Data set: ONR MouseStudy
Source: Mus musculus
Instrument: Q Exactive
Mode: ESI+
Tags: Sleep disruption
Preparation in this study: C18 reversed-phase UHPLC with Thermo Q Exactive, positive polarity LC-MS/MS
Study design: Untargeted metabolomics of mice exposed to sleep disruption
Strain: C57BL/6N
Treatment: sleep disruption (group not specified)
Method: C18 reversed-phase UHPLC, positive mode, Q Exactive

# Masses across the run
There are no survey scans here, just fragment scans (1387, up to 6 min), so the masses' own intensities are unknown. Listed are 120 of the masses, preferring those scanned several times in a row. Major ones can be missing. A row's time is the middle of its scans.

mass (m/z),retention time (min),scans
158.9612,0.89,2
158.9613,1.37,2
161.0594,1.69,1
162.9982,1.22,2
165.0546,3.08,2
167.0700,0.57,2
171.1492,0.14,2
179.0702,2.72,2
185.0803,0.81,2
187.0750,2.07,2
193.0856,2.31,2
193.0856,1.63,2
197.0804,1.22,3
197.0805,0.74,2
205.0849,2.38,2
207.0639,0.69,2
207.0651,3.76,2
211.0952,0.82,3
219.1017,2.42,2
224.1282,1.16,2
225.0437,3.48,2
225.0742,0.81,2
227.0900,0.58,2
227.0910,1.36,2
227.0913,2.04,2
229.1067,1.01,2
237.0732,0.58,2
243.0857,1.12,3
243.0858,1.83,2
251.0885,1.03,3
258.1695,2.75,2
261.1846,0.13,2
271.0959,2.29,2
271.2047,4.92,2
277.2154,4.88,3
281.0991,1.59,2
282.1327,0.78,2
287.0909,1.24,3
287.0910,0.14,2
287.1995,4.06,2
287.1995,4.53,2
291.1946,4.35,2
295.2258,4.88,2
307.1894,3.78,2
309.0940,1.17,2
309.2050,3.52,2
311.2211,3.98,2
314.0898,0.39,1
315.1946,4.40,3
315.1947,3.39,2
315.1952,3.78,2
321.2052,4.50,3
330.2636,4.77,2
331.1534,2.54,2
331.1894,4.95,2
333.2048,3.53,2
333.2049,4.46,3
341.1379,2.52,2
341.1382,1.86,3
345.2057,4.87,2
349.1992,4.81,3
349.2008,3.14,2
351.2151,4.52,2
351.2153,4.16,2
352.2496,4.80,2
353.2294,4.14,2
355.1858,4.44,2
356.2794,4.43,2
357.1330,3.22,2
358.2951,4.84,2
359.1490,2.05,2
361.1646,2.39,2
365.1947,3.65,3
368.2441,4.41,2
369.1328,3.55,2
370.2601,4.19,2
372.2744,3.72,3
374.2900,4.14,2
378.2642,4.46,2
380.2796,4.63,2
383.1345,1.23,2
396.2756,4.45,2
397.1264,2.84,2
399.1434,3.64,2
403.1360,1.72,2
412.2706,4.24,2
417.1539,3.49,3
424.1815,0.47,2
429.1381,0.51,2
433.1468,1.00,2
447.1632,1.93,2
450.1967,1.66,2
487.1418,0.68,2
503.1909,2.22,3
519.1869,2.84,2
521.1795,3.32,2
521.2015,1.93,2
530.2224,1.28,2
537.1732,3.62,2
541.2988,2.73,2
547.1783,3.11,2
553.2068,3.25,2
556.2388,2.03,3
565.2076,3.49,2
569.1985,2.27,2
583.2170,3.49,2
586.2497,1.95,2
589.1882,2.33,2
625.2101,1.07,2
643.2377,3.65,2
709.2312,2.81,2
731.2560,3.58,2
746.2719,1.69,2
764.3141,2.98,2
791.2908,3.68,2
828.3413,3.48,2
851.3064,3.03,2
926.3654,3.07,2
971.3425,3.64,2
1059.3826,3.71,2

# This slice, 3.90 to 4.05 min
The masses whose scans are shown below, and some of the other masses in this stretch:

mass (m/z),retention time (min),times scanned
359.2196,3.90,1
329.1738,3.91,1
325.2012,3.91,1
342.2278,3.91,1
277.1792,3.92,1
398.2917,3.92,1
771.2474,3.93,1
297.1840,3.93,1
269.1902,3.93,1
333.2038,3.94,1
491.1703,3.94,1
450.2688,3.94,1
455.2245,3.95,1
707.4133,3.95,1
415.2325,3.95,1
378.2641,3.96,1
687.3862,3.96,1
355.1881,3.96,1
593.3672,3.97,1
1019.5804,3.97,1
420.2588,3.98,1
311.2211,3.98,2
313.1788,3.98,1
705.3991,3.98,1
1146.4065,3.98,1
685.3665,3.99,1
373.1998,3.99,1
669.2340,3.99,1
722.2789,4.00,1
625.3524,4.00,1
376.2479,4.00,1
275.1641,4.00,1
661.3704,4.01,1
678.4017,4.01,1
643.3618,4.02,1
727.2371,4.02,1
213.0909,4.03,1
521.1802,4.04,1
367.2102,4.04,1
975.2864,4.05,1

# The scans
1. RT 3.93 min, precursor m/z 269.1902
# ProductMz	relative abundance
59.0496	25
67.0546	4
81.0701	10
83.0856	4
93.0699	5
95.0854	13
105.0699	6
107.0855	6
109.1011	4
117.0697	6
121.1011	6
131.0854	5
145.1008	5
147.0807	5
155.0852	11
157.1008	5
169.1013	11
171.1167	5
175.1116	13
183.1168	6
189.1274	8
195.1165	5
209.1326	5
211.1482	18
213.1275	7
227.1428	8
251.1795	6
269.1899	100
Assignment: The ion is C19H25O+.
Assigned peaks:
  59.0496 C3H7O+
  67.0546 C5H7+
  81.0701 C6H9+
  83.0856 C6H11+
  93.0699 C7H9+
  95.0854 C7H11+
  105.0699 C8H9+
  107.0855 C8H11+
  109.1011 C8H13+
  117.0697 C9H9+
  121.1011 C9H13+
  131.0854 C10H11+
  145.1008 C11H13+
  147.0807 C10H11O+
  155.0852 C12H11+
  157.1008 C12H13+
  169.1013 C13H13+
  171.1167 C13H15+ (C6H10O lost)
  175.1116 C12H15O+ (C7H10 lost)
  183.1168 C14H15+ (C5H10O lost)
  189.1274 C13H17O+ (C6H8 lost)
  195.1165 C15H15+ (C4H10O lost)
  209.1326 C16H17+ (C3H8O lost)
  211.1482 C16H19+ (C3H6O lost)
  213.1275 C15H17O+ (C4H8 lost)
  227.1428 C16H19O+ (C3H6 lost)
  251.1795 C19H23+ (H2O lost)
  269.1899 C19H25O+ precursor

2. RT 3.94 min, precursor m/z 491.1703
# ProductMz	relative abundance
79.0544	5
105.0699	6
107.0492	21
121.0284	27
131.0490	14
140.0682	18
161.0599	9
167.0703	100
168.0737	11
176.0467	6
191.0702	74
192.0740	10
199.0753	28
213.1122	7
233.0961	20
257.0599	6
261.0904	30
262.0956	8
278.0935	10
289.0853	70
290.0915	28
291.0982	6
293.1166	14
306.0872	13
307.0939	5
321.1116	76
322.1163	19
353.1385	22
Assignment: Likely formula C28H26O8 ([M+H]+, ion C28H27O8+).
Assigned peaks:
  79.0544 C6H7+
  105.0699 C8H9+
  107.0492 C7H7O+
  121.0284 C7H5O2+
  131.0490 C9H7O+
  161.0599 C10H9O2+
  167.0703 C9H11O3+
  191.0702 C11H11O3+
  199.0753 C13H11O2+
  213.1122 C11H17O4+
  233.0961 C17H13O+
  261.0904 C18H13O2+
  278.0935 C18H14O3+•
  289.0853 C19H13O3+
  293.1166 C19H17O3+
  306.0872 C19H14O4+•
  321.1116 C20H17O4+
  353.1385 C21H21O5+

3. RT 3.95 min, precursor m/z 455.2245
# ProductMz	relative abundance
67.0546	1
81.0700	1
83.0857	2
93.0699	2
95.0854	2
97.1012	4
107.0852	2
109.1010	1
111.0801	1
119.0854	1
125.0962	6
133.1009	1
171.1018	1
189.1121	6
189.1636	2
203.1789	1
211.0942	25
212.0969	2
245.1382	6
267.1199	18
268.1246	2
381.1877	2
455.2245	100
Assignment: Best ion formula, uncertain: C21H36NaO9+.
Assigned peaks:
  67.0546 C5H7+
  81.0700 C6H9+
  83.0857 C6H11+
  93.0699 C7H9+
  95.0854 C7H11+
  97.1012 C7H13+
  107.0852 C8H11+
  109.1010 C8H13+
  111.0801 C7H11O+
  119.0854 C9H11+
  125.0962 C8H13O+
  133.1009 C10H13+
  171.1018 C9H15O3+
  189.1121 C9H17O4+
  189.1636 C14H21+
  203.1789 C15H23+
  211.0942 C9H16NaO4+
  245.1382 C12H21O5+
  267.1199 C12H20NaO5+
  381.1877 C18H30NaO7+ (C3H6O2 lost)
  455.2245 C21H36NaO9+ precursor

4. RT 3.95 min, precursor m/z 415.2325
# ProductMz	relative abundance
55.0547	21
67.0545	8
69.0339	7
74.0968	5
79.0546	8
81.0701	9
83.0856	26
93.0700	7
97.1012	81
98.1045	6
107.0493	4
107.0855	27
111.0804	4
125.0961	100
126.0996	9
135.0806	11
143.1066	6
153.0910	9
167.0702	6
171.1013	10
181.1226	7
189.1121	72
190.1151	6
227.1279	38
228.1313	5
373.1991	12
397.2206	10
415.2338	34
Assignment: The ion is C21H35O8+.
Assigned peaks:
  55.0547 C4H7+
  67.0545 C5H7+
  69.0339 C4H5O+
  79.0546 C6H7+
  81.0701 C6H9+
  83.0856 C6H11+
  93.0700 C7H9+
  97.1012 C7H13+
  107.0493 C7H7O+
  107.0855 C8H11+
  111.0804 C7H11O+
  125.0961 C8H13O+
  135.0806 C9H11O+
  143.1066 C8H15O2+
  153.0910 C9H13O2+
  167.0702 C9H11O3+
  171.1013 C9H15O3+
  181.1226 C11H17O2+
  189.1121 C9H17O4+
  227.1279 C12H19O4+
  397.2206 C21H33O7+ (H2O lost)
  415.2338 C21H35O8+ precursor

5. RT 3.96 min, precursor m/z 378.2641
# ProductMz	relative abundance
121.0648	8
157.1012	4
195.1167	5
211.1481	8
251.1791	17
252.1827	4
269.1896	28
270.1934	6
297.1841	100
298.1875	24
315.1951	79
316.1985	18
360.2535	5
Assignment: Likely formula C22H32O4 ([M+NH4]+, ion C22H36NO4+). Class: Prenol lipids.
Assigned peaks:
  121.0648 C8H9O+
  195.1167 C15H15+
  251.1791 C19H23+
  269.1896 C19H25O+
  297.1841 C20H25O2+
  315.1951 C20H27O3+
  360.2535 C22H34NO3+ (H2O lost)

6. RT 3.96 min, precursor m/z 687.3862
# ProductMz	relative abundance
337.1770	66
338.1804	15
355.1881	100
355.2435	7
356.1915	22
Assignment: The ion is C40H56NaO8+.
Assigned peaks:
  337.1770 C20H26NaO3+
  355.1881 C20H28NaO4+

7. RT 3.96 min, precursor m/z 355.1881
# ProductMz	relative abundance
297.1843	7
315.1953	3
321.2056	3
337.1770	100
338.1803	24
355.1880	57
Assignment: The ion is C20H28NaO4+.
Assigned peaks:
  297.1843 C20H25O2+
  337.1770 C20H26NaO3+ (H2O lost)
  355.1880 C20H28NaO4+ precursor

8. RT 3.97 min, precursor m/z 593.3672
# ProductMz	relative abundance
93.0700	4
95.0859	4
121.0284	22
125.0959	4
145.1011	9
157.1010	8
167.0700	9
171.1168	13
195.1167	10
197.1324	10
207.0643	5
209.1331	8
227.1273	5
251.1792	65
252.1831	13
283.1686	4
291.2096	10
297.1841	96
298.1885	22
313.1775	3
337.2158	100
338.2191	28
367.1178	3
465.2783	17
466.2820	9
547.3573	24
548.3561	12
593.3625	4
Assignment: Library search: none. No confident formula. By mass alone: 171.1168 C13H15+, 157.1010 C12H13+, 145.1011 C11H13+.

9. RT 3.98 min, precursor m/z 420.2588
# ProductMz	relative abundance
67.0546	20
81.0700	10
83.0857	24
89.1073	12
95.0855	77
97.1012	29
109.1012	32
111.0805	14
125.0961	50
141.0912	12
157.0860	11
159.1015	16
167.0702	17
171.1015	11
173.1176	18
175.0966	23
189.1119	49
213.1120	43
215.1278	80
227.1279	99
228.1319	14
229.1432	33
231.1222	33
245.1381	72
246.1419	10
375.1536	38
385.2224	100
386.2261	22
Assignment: Best ion formula, uncertain: C20H38NO8+.
Assigned peaks:
  67.0546 C5H7+
  81.0700 C6H9+
  83.0857 C6H11+
  95.0855 C7H11+
  97.1012 C7H13+
  109.1012 C8H13+
  111.0805 C7H11O+
  125.0961 C8H13O+
  141.0912 C8H13O2+
  157.0860 C8H13O3+
  159.1015 C8H15O3+
  167.0702 C9H11O3+
  171.1015 C9H15O3+
  173.1176 C9H17O3+
  175.0966 C8H15O4+
  189.1119 C9H17O4+
  213.1120 C11H17O4+
  215.1278 C11H19O4+
  227.1279 C12H19O4+
  229.1432 C12H21O4+
  231.1222 C11H19O5+
  245.1381 C12H21O5+
  385.2224 C20H33O7+ (H2O + NH3 lost)

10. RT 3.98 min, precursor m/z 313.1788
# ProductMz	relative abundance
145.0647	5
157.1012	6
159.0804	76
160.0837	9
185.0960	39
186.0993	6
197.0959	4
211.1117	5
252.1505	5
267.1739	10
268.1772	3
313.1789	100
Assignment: Likely formula C20H24O3 ([M+H]+, ion C20H25O3+). Class: Prenol lipids.
Assigned peaks:
  145.0647 C10H9O+
  157.1012 C12H13+
  159.0804 C11H11O+
  185.0960 C13H13O+
  197.0959 C14H13O+
  211.1117 C15H15O+
  267.1739 C19H23O+ (CH2O2 lost)
  313.1789 C20H25O3+ precursor
Possible structures (probability):
  C=C(C)c1ccc2c(c1)C(=O)CC1C(C)(C(=O)O)CCCC21C as [M+H]+ (in silico) (9%)
  15-Hydroxy-7-oxodehydroabietic acid, CC(C)(O)c1ccc2c(c1)C(=O)CC1C(C)(C(=O)O)CCCC21C as [M+H-H2O]+ (8%)
  none of these (83%)

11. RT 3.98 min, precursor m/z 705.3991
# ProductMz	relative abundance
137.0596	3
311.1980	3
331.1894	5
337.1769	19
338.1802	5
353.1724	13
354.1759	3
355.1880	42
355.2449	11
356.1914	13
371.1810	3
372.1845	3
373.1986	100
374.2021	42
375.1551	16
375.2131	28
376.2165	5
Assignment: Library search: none. Candidate ion formulas, none certain: C34H61N2O11S+, score 0.08.

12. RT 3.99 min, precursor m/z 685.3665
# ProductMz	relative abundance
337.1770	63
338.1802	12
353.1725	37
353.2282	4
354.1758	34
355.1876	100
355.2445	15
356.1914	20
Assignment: Best ion formula, uncertain: C28H63O14P2+. This ion alone may not settle the call.
Assigned peaks:
  337.1770 C15H30O6P+
  353.1725 C15H30O7P+
  355.1876 C15H32O7P+

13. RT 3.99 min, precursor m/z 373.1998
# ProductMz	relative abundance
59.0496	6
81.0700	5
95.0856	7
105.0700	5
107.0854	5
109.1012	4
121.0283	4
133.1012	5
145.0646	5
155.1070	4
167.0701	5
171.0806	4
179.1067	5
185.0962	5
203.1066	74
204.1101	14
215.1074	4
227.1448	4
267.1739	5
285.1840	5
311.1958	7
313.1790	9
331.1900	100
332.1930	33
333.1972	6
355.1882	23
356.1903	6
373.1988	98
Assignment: Likely formula C20H30O5 ([M+Na]+, ion C20H30NaO5+).
Assigned peaks:
  59.0496 C3H7O+
  81.0700 C6H9+
  95.0856 C7H11+
  105.0700 C8H9+
  107.0854 C8H11+
  109.1012 C8H13+
  121.0283 C7H5O2+
  133.1012 C10H13+
  145.0646 C10H9O+
  155.1070 C9H15O2+
  167.0701 C9H11O3+
  171.0806 C12H11O+
  179.1067 C11H15O2+
  185.0962 C13H13O+
  203.1066 C13H15O2+
  215.1074 C14H15O2+
  267.1739 C19H23O+
  331.1900 C20H27O4+
  355.1882 C20H28NaO4+ (H2O lost)
  373.1988 C20H30NaO5+ precursor

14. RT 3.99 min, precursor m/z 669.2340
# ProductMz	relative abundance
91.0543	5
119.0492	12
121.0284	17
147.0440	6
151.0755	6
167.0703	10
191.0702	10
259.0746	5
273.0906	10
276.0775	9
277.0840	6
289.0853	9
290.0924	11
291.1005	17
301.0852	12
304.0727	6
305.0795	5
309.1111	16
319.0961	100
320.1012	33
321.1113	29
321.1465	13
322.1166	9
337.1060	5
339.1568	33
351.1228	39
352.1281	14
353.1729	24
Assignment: Best ion formula, uncertain: C38H37O11+.
Assigned peaks:
  91.0543 C7H7+
  119.0492 C8H7O+
  121.0284 C7H5O2+
  147.0440 C9H7O2+
  151.0755 C9H11O2+
  167.0703 C9H11O3+
  191.0702 C11H11O3+
  259.0746 C18H11O2+
  273.0906 C19H13O2+
  289.0853 C19H13O3+
  290.0924 C19H14O3+•
  291.1005 C19H15O3+
  301.0852 C20H13O3+
  305.0795 C19H13O4+
  309.1111 C19H17O4+
  319.0961 C20H15O4+
  321.1113 C20H17O4+
  337.1060 C20H17O5+
  351.1228 C21H19O5+
  353.1729 C22H25O4+

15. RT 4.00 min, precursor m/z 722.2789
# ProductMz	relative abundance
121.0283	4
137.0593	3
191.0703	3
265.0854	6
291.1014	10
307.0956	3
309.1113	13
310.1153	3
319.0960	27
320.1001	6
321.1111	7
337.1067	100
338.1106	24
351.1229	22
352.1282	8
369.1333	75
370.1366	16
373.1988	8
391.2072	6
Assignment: Best ion formula, uncertain: C38H44NO13+.
Assigned peaks:
  121.0283 C7H5O2+
  265.0854 C17H13O3+
  291.1014 C19H15O3+
  309.1113 C19H17O4+
  319.0960 C20H15O4+
  321.1111 C20H17O4+
  337.1067 C20H17O5+
  351.1229 C21H19O5+
  369.1333 C21H21O6+
  373.1988 C22H29O5+
  391.2072 C29H27O+

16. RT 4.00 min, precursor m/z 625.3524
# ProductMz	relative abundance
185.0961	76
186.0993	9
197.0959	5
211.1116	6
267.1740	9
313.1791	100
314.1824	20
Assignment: Elutes with scan 10, and together they fit one molecule, C20H24O3, as [M+H]+ there and [2M+H]+ here. That would make the ion C40H49O6+.
Assigned peaks:
  185.0961 C13H13O+
  197.0959 C14H13O+
  211.1116 C15H15O+
  267.1740 C19H23O+
  313.1791 C20H25O3+

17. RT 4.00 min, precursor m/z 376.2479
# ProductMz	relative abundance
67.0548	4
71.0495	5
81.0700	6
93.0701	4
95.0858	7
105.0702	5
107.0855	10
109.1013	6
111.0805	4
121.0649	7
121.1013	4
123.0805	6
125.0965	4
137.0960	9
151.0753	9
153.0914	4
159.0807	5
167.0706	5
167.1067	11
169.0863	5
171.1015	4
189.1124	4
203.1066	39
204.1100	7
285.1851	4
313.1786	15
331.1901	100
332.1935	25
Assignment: Likely formula C22H30O4 ([M+NH4]+, ion C22H34NO4+). A better scan would help confirm this.
Assigned peaks:
  71.0495 C4H7O+
  81.0700 C6H9+
  93.0701 C7H9+
  95.0858 C7H11+
  105.0702 C8H9+
  107.0855 C8H11+
  109.1013 C8H13+
  121.0649 C8H9O+
  123.0805 C8H11O+
  137.0960 C9H13O+
  151.0753 C9H11O2+
  153.0914 C9H13O2+
  159.0807 C11H11O+
  167.0706 C9H11O3+
  167.1067 C10H15O2+
  169.0863 C9H13O3+
  171.1015 C9H15O3+
  189.1124 C9H17O4+
  203.1066 C13H15O2+
  285.1851 C19H25O2+ (C3H9NO2 lost)
  313.1786 C20H25O3+
  331.1901 C20H27O4+ (C2H7N lost)

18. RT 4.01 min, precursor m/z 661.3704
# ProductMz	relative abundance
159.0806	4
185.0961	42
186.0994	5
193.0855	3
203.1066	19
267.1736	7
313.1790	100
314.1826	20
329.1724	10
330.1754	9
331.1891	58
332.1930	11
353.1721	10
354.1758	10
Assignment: The ion is C40H53O8+.
Assigned peaks:
  185.0961 C13H13O+
  203.1066 C13H15O2+
  267.1736 C19H23O+
  313.1790 C20H25O3+
  331.1891 C20H27O4+

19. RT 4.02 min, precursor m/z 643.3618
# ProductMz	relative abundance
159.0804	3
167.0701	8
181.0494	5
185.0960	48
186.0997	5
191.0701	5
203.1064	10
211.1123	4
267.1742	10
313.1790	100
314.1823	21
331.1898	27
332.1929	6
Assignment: The ion is C40H51O7+. This ion alone may not settle the call.
Assigned peaks:
  167.0701 C9H11O3+
  181.0494 C9H9O4+
  185.0960 C13H13O+
  191.0701 C11H11O3+
  203.1064 C13H15O2+
  267.1742 C19H23O+
  313.1790 C20H25O3+
  331.1898 C20H27O4+

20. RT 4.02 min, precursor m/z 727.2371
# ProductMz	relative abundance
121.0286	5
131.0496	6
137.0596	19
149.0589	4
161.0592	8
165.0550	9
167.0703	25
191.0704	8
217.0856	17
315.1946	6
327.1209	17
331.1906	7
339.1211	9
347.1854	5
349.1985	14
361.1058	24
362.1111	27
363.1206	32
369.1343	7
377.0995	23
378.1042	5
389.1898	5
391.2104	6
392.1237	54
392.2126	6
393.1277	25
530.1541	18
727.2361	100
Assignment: Likely formula C38H40O13 ([M+Na]+, ion C38H40NaO13+).
Assigned peaks:
  121.0286 C7H5O2+
  131.0496 C9H7O+
  149.0589 C9H9O2+
  161.0592 C10H9O2+
  165.0550 C9H9O3+
  167.0703 C9H11O3+
  191.0704 C11H11O3+
  217.0856 C13H13O3+
  331.1906 C20H27O4+
  347.1854 C20H27O5+
  349.1985 C18H30NaO5+
  362.1111 C20H19NaO5+•
  363.1206 C20H20NaO5+
  369.1343 C21H21O6+
  377.0995 C20H18NaO6+
  389.1898 C29H25O+
  530.1541 C28H27NaO9+•
  727.2361 C38H40NaO13+ precursor

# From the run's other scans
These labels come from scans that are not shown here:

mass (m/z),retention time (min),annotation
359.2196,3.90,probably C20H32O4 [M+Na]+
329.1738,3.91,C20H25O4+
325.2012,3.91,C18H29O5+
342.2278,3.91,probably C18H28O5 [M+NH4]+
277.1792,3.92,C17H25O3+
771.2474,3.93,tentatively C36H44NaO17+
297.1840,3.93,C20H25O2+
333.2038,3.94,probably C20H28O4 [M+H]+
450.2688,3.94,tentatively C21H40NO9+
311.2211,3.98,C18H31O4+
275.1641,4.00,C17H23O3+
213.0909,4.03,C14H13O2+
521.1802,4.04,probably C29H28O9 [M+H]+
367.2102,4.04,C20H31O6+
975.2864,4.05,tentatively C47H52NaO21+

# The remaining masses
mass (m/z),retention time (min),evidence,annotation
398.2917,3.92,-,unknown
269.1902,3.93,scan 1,C19H25O+
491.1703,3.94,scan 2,probably C28H26O8 [M+H]+
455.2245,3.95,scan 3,tentatively C21H36NaO9+
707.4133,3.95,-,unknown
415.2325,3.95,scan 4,C21H35O8+
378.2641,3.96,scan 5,probably C22H32O4 [M+NH4]+
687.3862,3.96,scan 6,C40H56NaO8+
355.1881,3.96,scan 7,C20H28NaO4+
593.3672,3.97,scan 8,unknown
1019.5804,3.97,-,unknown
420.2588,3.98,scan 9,tentatively C20H38NO8+
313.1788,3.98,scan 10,probably C20H24O3 [M+H]+
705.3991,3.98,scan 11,unknown
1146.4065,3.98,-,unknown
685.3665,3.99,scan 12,tentatively C28H63O14P2+
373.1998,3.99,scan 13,probably C20H30O5 [M+Na]+
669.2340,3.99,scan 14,tentatively C38H37O11+
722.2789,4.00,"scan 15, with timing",probably [M+NH4]+ of the molecule that gives 727.2371 (C38H40O13)
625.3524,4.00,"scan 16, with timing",probably [2M+H]+ of the molecule that gives 313.1788 (C20H24O3)
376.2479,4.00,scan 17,probably C22H30O4 [M+NH4]+
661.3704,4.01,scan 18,C40H53O8+
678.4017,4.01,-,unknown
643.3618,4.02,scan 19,probably C40H51O7+
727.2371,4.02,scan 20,probably C38H40O13 [M+Na]+

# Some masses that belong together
- At 3.98 min, 2 masses probably come from one molecule, C20H24O3: 313.1788 [M+H]+ and 625.3524 [2M+H]+.
- At 4.02 min, 2 masses probably come from one molecule, C38H40O13: 727.2371 [M+Na]+ and 722.2789 [M+NH4]+.